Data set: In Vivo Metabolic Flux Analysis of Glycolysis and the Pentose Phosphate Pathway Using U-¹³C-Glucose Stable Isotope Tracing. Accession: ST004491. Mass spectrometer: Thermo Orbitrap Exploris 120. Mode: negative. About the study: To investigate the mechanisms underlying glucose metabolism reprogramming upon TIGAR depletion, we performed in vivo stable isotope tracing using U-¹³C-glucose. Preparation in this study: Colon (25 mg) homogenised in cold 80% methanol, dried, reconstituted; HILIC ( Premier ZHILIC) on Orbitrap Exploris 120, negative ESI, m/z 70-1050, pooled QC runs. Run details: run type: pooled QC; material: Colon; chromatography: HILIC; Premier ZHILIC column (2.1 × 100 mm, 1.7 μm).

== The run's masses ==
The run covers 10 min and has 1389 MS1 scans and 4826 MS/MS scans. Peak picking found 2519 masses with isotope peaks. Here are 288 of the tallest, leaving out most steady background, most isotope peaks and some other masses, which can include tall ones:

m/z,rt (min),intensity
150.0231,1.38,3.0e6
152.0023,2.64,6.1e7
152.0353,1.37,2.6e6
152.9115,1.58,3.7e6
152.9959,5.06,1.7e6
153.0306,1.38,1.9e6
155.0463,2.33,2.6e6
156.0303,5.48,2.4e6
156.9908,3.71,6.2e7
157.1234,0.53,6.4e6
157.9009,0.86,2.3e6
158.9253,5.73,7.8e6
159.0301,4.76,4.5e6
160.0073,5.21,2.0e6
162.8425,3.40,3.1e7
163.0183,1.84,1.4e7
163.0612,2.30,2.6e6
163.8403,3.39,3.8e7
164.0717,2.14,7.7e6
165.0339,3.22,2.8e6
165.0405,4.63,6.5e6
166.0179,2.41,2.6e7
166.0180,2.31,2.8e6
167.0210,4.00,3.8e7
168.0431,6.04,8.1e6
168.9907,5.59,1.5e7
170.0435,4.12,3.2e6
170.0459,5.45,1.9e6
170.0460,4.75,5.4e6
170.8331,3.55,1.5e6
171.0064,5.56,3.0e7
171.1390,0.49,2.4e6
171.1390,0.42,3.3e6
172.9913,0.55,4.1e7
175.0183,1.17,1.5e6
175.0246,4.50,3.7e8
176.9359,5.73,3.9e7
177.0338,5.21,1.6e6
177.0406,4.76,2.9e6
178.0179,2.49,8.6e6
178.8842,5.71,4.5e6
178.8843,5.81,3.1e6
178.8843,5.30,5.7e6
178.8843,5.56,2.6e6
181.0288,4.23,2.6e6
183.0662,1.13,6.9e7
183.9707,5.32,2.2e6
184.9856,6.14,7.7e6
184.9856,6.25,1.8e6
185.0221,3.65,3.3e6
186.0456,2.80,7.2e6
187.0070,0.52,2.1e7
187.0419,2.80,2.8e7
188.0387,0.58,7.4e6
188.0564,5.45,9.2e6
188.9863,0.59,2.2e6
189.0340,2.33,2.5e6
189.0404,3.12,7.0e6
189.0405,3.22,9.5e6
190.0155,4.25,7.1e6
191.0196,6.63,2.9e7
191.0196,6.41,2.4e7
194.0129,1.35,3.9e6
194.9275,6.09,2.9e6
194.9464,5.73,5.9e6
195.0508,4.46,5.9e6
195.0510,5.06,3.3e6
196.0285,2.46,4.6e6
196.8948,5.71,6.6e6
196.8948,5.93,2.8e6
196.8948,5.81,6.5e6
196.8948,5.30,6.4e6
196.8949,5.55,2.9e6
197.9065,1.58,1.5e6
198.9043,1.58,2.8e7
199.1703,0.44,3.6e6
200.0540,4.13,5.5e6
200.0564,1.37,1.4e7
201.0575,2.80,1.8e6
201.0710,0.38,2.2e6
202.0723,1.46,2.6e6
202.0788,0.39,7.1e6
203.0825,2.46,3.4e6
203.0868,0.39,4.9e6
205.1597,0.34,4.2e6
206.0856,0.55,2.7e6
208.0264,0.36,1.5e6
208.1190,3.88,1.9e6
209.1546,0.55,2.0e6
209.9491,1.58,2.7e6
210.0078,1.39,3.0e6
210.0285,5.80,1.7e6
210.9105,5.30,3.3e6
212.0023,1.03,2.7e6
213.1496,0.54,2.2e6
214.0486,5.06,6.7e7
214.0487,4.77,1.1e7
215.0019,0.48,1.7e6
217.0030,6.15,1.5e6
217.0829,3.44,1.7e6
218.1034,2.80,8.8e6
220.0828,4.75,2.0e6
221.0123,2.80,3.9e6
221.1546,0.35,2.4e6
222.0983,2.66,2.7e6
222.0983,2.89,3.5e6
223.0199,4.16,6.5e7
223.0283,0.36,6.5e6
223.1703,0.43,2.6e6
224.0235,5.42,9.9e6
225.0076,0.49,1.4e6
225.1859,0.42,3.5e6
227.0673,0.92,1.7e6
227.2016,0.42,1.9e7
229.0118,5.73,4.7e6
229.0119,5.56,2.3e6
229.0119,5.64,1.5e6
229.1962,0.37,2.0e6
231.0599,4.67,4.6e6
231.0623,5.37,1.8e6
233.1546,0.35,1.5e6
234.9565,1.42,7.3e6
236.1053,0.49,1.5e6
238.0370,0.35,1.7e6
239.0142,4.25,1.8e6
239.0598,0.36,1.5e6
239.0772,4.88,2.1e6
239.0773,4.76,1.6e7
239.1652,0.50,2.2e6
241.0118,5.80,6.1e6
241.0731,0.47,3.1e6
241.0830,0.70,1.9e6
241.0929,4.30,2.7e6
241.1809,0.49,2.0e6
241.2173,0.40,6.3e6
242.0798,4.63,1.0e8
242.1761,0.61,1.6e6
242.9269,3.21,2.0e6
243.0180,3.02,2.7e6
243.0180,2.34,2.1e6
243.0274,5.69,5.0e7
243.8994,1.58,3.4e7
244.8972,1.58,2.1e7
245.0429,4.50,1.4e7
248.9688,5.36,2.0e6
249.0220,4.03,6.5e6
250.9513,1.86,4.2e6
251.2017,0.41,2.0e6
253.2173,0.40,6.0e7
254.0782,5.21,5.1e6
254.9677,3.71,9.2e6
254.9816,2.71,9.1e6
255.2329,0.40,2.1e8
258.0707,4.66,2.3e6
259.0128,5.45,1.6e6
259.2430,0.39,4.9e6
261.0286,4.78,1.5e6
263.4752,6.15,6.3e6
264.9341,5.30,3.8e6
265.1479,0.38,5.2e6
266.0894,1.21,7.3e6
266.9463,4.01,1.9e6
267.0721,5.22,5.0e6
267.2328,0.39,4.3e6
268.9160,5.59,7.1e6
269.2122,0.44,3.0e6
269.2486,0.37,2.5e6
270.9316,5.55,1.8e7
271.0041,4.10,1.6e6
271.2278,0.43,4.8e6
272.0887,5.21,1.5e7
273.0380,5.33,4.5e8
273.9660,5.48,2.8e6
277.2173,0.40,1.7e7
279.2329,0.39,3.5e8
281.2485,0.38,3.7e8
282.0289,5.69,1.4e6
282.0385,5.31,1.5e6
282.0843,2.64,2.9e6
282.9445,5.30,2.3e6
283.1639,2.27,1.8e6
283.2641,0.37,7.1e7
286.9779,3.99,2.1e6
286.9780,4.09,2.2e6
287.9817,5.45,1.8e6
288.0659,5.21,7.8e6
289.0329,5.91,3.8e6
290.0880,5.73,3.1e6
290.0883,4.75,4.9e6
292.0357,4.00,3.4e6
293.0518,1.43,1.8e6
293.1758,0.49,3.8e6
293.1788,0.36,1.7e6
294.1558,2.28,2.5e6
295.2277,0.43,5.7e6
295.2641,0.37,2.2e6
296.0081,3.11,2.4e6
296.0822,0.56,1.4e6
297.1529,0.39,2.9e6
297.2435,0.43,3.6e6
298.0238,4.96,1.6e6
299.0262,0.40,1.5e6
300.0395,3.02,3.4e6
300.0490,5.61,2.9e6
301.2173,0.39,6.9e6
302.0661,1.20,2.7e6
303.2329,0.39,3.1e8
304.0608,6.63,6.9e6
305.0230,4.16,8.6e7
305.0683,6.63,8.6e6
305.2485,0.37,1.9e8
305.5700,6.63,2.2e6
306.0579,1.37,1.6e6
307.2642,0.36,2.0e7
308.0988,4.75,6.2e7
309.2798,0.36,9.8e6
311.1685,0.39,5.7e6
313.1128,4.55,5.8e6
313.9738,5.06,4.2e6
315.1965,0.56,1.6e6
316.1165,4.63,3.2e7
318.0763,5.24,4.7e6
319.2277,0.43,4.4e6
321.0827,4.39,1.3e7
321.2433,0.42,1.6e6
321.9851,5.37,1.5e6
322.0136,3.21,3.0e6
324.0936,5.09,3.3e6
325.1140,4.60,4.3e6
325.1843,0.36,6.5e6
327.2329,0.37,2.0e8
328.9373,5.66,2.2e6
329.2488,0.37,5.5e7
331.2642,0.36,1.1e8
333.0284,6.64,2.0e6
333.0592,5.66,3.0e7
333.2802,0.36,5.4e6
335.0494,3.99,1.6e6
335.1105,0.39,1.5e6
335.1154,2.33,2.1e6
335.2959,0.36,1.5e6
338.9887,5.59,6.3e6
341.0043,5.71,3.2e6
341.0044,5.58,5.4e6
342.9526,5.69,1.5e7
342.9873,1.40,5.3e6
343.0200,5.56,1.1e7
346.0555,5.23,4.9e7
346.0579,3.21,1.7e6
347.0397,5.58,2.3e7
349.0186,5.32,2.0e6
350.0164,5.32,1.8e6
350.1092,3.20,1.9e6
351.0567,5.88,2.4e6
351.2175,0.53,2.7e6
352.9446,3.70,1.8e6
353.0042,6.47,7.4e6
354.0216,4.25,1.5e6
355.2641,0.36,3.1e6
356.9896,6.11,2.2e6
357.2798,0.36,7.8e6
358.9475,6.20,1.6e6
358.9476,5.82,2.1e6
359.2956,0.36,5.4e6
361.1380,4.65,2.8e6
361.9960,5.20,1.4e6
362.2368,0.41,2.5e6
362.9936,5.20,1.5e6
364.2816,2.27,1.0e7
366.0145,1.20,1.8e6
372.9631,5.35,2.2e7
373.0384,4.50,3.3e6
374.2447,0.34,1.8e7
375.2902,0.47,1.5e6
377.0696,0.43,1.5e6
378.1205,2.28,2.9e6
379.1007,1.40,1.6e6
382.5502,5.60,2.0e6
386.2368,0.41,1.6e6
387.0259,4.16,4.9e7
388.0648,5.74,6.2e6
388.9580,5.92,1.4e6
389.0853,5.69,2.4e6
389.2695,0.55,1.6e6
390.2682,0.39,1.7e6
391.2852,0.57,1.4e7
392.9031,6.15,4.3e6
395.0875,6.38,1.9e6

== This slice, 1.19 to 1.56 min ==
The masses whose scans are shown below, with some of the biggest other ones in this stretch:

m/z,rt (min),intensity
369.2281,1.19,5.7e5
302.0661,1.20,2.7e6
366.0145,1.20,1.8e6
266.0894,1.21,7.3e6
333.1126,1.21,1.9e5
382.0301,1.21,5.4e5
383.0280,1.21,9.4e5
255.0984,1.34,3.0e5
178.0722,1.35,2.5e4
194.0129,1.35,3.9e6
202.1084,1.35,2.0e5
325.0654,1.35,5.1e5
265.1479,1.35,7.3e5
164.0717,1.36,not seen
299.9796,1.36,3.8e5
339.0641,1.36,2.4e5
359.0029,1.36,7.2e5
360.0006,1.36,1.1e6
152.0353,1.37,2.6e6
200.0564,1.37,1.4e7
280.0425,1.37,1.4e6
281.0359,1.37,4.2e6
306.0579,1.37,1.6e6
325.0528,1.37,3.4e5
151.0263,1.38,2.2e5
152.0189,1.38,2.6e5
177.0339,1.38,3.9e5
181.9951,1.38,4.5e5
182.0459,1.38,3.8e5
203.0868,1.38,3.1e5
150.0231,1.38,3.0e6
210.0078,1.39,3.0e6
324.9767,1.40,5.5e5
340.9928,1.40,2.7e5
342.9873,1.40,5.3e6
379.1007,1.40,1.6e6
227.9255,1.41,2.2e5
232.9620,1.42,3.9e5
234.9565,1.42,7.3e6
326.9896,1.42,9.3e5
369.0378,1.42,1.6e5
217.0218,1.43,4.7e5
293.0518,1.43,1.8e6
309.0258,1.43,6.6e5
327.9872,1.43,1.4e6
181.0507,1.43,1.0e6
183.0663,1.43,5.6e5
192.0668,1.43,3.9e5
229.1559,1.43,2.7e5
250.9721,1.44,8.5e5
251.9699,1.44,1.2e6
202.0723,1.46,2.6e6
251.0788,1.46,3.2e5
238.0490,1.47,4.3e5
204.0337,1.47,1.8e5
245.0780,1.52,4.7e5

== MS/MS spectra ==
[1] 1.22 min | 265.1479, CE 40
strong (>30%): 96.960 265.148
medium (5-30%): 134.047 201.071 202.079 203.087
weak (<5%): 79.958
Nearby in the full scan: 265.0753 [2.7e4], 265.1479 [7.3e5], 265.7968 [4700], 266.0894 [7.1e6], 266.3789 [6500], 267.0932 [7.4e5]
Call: Likely Dodecyl sulfate, CCCCCCCCCCCCOS(=O)(=O)O or a close isomer (C12H26O4S, [M-H]-). Class: Organic sulfuric acids and derivatives.
Peak formulas, by exact mass:
96.960 = HO4S- (loss of C12H24)
265.148 = C12H25O4S- (precursor)

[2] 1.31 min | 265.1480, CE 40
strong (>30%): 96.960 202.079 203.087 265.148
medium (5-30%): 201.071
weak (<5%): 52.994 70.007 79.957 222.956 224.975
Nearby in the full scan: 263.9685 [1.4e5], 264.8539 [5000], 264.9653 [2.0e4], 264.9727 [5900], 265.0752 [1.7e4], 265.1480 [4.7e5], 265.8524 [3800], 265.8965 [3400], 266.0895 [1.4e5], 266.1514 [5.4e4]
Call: Likely Dodecyl sulfate, CCCCCCCCCCCCOS(=O)(=O)O or a close isomer (C12H26O4S, [M-H]-). Class: Organic sulfuric acids and derivatives.
Peak formulas, by exact mass:
96.960 = HO4S- (loss of C12H24)
265.148 = C12H25O4S- (precursor)

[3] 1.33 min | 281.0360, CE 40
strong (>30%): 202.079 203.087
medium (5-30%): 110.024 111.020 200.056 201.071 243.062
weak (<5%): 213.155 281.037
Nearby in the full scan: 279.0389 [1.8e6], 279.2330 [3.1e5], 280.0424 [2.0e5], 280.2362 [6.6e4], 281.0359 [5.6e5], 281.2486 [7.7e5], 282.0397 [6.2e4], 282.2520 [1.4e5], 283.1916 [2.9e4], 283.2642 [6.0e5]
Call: Fragments with one fitting formula: 111.020 C4H3N2O2-, 110.024 C5H4NO2-. No formula scored well. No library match. The spectrum may be mixed.

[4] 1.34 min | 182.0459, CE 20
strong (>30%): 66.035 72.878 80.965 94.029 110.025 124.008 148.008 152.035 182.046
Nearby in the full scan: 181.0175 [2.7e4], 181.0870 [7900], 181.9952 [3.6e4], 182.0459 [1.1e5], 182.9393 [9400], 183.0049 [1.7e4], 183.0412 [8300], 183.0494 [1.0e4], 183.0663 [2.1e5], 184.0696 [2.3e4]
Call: Ion C8H8NO4-, likely [M-H]- of C8H9NO4; structure open.

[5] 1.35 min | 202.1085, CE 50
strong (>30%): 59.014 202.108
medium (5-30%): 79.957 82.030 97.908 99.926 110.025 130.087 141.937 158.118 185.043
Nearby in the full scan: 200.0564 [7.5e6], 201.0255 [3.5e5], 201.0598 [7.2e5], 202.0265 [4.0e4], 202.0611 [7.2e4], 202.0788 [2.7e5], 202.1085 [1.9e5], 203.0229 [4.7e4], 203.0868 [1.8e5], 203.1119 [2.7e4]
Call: Composition C9H16NO4-; not identified further.
Peak formulas, by exact mass:
59.014 = C2H3O2- (loss of C7H13NO2)
82.030 = C4H4NO- (loss of C5H12O3)
110.025 = C5H4NO2-
130.087 = C6H12NO2- (loss of C3H4O2)
158.118 = C8H16NO2- (loss of CO2)
202.108 = C9H16NO4- (precursor)

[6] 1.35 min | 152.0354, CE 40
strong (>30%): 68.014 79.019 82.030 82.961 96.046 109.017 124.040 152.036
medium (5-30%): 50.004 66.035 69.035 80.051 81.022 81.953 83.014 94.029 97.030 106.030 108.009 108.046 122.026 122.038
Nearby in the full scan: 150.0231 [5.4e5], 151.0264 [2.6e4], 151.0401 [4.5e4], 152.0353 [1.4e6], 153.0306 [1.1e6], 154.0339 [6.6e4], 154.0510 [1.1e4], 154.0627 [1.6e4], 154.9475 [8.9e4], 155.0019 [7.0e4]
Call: Composition C7H6NO3-; not identified further.
Peak formulas, by exact mass:
50.004 = C3N- (loss of C4H6O3)
66.035 = C4H4N- (loss of C3H2O3)
68.014 = C3H2NO- (loss of C4H4O2)
69.035 = C4H5O- (loss of C3HNO2)
79.019 = C5H3O- (loss of C2H3NO2)
80.051 = C5H6N- (loss of C2O3)
82.030 = C4H4NO- (loss of C3H2O2)
83.014 = C4H3O2- (loss of C3H3NO)
94.029 = C5H4NO- (loss of C2H2O2)
96.046 = C5H6NO- (loss of C2O2)
97.030 = C5H5O2- (loss of C2HNO)
106.030 = C6H4NO- (loss of CH2O2)
108.046 = C6H6NO- (loss of CO2)
109.017 = C5H3NO2-•
122.026 = C6H4NO2- (loss of CH2O)
124.040 = C6H6NO2- (loss of CO)
152.036 = C7H6NO3- (precursor)

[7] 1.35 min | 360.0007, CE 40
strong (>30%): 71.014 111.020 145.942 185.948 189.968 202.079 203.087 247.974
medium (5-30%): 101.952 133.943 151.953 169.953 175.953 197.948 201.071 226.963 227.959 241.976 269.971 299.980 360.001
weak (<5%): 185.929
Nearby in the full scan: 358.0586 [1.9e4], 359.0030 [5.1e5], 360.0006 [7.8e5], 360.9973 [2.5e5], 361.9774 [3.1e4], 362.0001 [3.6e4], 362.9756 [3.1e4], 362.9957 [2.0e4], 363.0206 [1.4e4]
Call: Reads as inorganic or metal-containing ion.

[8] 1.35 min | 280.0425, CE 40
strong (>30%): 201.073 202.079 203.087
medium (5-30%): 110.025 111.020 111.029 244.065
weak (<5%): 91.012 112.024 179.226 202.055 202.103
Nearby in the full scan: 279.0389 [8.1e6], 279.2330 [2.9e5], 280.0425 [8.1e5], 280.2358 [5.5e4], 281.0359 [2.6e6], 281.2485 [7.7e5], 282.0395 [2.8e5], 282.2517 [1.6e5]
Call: Neutral losses: HCl to 244.065. Fragments with one fitting formula: 110.025 C5H4NO2-. No formula scored well. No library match.

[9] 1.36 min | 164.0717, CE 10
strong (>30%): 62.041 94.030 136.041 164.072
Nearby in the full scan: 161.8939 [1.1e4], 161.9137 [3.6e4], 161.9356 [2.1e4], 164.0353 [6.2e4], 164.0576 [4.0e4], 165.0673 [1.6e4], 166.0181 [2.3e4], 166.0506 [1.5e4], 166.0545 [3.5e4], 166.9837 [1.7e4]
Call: Ion C9H10NO2-, likely [M-H]- of C9H11NO2; structure open.
Peak formulas, by exact mass:
94.030 = C5H4NO- (loss of C4H6O)
136.041 = C7H6NO2- (loss of C2H4)
164.072 = C9H10NO2- (precursor)

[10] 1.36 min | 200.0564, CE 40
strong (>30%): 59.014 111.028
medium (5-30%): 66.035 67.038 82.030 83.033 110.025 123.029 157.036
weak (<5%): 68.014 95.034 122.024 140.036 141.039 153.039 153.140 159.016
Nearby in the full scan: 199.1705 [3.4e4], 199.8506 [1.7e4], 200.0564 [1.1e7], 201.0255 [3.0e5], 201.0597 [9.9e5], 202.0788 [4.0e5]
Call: Tentative composition C8H10NO5-.
Peak formulas, by exact mass:
59.014 = C2H3O2- (loss of C6H7NO3)
66.035 = C4H4N- (loss of C4H6O5)
82.030 = C4H4NO- (loss of C4H6O4)
110.025 = C5H4NO2- (loss of C3H6O3)

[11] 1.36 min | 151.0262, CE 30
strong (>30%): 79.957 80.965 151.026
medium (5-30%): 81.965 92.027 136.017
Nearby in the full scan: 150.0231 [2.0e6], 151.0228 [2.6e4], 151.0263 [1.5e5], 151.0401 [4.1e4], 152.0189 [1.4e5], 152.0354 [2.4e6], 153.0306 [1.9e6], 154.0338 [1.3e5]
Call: Ion C4H8NO3S-, likely [M-H]- of C4H9NO3S; structure open. What was isolated is the M+1 isotope of that ion.

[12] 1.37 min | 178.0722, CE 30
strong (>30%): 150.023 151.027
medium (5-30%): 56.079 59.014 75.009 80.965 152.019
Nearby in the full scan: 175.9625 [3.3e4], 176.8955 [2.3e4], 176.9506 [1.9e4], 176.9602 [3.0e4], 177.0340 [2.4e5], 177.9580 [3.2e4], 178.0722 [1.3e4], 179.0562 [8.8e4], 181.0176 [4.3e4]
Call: Composition C6H12NO5-; not identified further. Much of the strong signal is not assigned to this ion. The spectrum may be mixed.

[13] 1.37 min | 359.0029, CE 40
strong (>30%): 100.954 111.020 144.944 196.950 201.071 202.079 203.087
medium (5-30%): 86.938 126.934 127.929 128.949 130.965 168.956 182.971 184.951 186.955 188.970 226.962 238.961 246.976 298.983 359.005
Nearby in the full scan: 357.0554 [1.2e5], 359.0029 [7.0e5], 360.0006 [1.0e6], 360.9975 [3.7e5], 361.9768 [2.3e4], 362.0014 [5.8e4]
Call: Reads as inorganic or metal-containing ion.

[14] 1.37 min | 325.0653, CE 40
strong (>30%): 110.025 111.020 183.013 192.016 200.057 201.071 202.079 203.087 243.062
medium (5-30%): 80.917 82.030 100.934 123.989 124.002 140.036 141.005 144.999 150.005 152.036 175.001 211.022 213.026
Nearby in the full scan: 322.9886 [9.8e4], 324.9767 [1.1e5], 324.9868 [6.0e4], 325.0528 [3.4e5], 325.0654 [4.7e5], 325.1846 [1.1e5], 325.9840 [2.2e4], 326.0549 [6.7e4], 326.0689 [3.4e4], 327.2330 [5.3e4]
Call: Fragments with one fitting formula: 140.036 C6H6NO3-, 111.020 C4H3N2O2-, 110.025 C5H4NO2-, 82.030 C4H4NO-. No formula scored well. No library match. The spectrum may be mixed.

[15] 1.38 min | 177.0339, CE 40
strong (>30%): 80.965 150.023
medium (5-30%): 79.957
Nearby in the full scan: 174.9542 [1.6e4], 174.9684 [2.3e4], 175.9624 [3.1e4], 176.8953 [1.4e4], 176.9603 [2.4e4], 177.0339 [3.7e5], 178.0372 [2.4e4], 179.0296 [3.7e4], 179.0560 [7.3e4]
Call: Tentative composition C5H9N2O3S-.
Peak formulas, by exact mass:
80.965 = HO3S- (loss of C5H8N2)
150.023 = C4H8NO3S- (loss of HCN)

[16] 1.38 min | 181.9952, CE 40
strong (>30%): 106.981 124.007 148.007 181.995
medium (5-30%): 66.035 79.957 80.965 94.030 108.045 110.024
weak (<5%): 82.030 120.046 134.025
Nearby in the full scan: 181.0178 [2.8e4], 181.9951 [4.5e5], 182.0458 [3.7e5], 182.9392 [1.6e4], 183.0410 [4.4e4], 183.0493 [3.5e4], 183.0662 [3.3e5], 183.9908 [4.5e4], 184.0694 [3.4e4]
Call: Ion C4H8NO3S2-, likely [M-H]- of C4H9NO3S2; structure open. Class: Organic sulfonic acids and derivatives.
Peak formulas, by exact mass:
66.035 = C4H4N-
80.965 = HO3S- (loss of C4H7NS)
106.981 = C2H3O3S- (loss of C2H5NS)
124.007 = C2H6NO3S- (loss of C2H2S)
148.007 = C4H6NO3S- (loss of H2S)
181.995 = C4H8NO3S2- (precursor)

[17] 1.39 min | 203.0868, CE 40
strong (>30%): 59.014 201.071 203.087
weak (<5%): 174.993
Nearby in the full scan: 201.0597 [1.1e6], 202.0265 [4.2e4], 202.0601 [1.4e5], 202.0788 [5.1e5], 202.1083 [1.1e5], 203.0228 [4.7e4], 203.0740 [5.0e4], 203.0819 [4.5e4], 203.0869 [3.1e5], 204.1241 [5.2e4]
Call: Composition C16H11-; not identified further. May be an in-source fragment.

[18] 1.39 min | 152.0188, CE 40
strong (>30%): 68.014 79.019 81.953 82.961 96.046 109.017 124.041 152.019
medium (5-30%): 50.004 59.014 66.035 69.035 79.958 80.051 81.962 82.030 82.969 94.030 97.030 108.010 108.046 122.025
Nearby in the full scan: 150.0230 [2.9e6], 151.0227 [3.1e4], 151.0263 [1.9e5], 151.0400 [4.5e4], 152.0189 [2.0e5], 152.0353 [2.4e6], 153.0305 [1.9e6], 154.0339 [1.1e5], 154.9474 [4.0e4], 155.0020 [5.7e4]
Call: Fragments with one fitting formula: 94.030 C5H4NO-, 82.030 C4H4NO-, 80.051 C5H6N-, 79.019 C5H3O-, 68.014 C3H2NO-, 66.035 C4H4N-. No formula scored well. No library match. The spectrum may be mixed.

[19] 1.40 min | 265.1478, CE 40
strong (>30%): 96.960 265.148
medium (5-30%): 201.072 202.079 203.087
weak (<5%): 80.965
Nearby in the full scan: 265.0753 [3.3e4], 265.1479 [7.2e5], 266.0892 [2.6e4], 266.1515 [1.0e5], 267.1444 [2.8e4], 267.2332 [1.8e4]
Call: Likely Dodecyl sulfate, CCCCCCCCCCCCOS(=O)(=O)O or a close isomer (C12H26O4S, [M-H]-). Class: Organic sulfuric acids and derivatives.
Peak formulas, by exact mass:
96.960 = HO4S- (loss of C12H24)
265.148 = C12H25O4S- (precursor)

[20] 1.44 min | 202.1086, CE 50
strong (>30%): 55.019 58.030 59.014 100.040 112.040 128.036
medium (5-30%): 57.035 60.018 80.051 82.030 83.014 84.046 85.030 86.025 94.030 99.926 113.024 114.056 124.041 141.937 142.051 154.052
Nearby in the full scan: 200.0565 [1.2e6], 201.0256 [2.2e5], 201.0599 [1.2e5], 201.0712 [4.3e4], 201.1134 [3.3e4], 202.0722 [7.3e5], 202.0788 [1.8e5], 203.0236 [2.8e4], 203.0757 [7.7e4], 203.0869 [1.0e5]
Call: Composition C9H16NO4-; not identified further.
Peak formulas, by exact mass:
55.019 = C3H3O- (loss of C6H13NO3)
57.035 = C3H5O- (loss of C6H11NO3)
58.030 = C2H4NO- (loss of C7H12O3)
59.014 = C2H3O2- (loss of C7H13NO2)
80.051 = C5H6N- (loss of C4H10O4)
82.030 = C4H4NO- (loss of C5H12O3)
83.014 = C4H3O2- (loss of C5H13NO2)
84.046 = C4H6NO- (loss of C5H10O3)
85.030 = C4H5O2- (loss of C5H11NO2)
86.025 = C3H4NO2- (loss of C6H12O2)
94.030 = C5H4NO-
100.040 = C4H6NO2- (loss of C5H10O2)
112.040 = C5H6NO2- (loss of C4H10O2)
113.024 = C5H5O3- (loss of C4H11NO)
114.056 = C5H8NO2- (loss of C4H8O2)
124.041 = C6H6NO2-
128.036 = C5H6NO3- (loss of C4H10O)
142.051 = C6H8NO3- (loss of C3H8O)
154.052 = C7H8NO3-

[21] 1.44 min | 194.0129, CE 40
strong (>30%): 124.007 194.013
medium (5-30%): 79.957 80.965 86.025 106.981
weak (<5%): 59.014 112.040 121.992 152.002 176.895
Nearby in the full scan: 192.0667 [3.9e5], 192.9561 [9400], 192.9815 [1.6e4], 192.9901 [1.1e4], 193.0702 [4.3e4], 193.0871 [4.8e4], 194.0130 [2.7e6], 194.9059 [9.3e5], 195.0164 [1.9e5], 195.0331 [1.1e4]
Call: Ion C5H8NO5S-, likely [M-H]- of C5H9NO5S; structure open.
Ranked candidates for C5H9NO5S [M-H]-:
2-(2-oxopropanoylamino)ethanesulfonic acid, CC(=O)C(=O)NCCS(=O)(=O)O (in silico) 0.22
other 0.78
Peak formulas, by exact mass:
80.965 = HO3S- (loss of C5H7NO2)
86.025 = C3H4NO2- (loss of C2H4O3S)
106.981 = C2H3O3S- (loss of C3H5NO2)
121.992 = C2H4NO3S- (loss of C3H4O2)
124.007 = C2H6NO3S- (loss of C3H2O2)
194.013 = C5H8NO5S- (precursor)

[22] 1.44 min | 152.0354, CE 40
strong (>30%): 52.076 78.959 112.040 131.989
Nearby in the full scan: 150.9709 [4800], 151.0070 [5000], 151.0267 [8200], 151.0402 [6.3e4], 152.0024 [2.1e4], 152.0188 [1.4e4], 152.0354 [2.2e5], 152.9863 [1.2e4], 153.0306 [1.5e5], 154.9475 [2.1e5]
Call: Composition C7H6NO3-; not identified further. Much of the strong signal is not assigned to this ion.

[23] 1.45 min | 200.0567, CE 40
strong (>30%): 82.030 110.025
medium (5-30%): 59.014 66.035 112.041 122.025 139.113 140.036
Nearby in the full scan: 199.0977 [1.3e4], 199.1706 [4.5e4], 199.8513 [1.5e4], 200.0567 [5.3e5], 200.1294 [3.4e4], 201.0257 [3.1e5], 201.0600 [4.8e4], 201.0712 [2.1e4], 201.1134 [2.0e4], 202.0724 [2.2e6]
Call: Composition C8H10NO5-; not identified further. A better scan would help confirm this.
Peak formulas, by exact mass:
59.014 = C2H3O2- (loss of C6H7NO3)
66.035 = C4H4N- (loss of C4H6O5)
82.030 = C4H4NO- (loss of C4H6O4)
110.025 = C5H4NO2- (loss of C3H6O3)
112.041 = C5H6NO2- (loss of C3H4O3)
122.025 = C6H4NO2- (loss of C2H6O3)
140.036 = C6H6NO3- (loss of C2H4O2)

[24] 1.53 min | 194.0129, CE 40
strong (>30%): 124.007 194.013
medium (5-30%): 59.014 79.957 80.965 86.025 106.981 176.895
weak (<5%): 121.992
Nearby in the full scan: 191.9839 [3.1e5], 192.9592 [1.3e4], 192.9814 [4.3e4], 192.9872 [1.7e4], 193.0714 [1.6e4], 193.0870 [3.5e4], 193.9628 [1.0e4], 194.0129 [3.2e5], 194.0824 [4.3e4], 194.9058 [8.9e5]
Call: Ion C5H8NO5S-, likely [M-H]- of C5H9NO5S; structure open. Class: Organic sulfonic acids and derivatives.
Ranked candidates for C5H9NO5S [M-H]-:
2-(2-oxopropanoylamino)ethanesulfonic acid, CC(=O)C(=O)NCCS(=O)(=O)O (in silico) 0.22
other 0.78
Peak formulas, by exact mass:
59.014 = C2H3O2- (loss of C3H5NO3S)
80.965 = HO3S- (loss of C5H7NO2)
86.025 = C3H4NO2- (loss of C2H4O3S)
106.981 = C2H3O3S- (loss of C3H5NO2)
121.992 = C2H4NO3S- (loss of C3H4O2)
124.007 = C2H6NO3S- (loss of C3H2O2)
194.013 = C5H8NO5S- (precursor)

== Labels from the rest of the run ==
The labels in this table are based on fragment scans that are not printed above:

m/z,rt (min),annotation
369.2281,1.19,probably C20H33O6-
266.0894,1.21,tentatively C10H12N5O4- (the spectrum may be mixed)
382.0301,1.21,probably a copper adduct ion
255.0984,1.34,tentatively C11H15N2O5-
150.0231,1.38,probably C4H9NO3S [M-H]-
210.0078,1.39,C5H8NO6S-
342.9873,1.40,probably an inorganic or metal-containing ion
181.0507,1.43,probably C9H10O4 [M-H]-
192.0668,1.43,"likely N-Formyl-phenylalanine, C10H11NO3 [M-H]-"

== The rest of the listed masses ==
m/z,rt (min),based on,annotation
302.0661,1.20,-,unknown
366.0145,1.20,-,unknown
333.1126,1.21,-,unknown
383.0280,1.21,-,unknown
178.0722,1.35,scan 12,probably C6H12NO5- (the spectrum may be mixed)
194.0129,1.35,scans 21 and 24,probably C5H9NO5S [M-H]-
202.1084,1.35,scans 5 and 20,C9H16NO4-
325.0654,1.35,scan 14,unknown
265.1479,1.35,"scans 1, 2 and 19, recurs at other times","likely Dodecyl sulfate or an isomer, C12H26O4S [M-H]-, usually a lab contaminant (perhaps background, or a peak's tail)"
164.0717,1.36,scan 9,"probably C9H11NO2 [M-H]- (not in the survey scan, so doubtful)"
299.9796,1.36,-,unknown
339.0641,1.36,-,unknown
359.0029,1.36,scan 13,probably an inorganic or metal-containing ion
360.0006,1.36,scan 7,probably an inorganic or metal-containing ion
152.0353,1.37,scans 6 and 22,C7H6NO3-
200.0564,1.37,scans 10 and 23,tentatively C8H10NO5-
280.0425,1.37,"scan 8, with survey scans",probably an isotope peak of 279.0389
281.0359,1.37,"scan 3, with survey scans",probably an isotope peak of 279.0389
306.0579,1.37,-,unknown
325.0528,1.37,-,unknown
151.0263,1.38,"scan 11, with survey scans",probably an isotope peak of 150.0231
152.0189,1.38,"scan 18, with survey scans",probably an isotope peak of 150.0231
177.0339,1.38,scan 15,tentatively C5H9N2O3S-
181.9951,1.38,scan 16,probably C4H9NO3S2 [M-H]-
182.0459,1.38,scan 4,probably C8H9NO4 [M-H]-
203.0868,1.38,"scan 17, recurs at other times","probably C16H11- (perhaps background, or a peak's tail)"
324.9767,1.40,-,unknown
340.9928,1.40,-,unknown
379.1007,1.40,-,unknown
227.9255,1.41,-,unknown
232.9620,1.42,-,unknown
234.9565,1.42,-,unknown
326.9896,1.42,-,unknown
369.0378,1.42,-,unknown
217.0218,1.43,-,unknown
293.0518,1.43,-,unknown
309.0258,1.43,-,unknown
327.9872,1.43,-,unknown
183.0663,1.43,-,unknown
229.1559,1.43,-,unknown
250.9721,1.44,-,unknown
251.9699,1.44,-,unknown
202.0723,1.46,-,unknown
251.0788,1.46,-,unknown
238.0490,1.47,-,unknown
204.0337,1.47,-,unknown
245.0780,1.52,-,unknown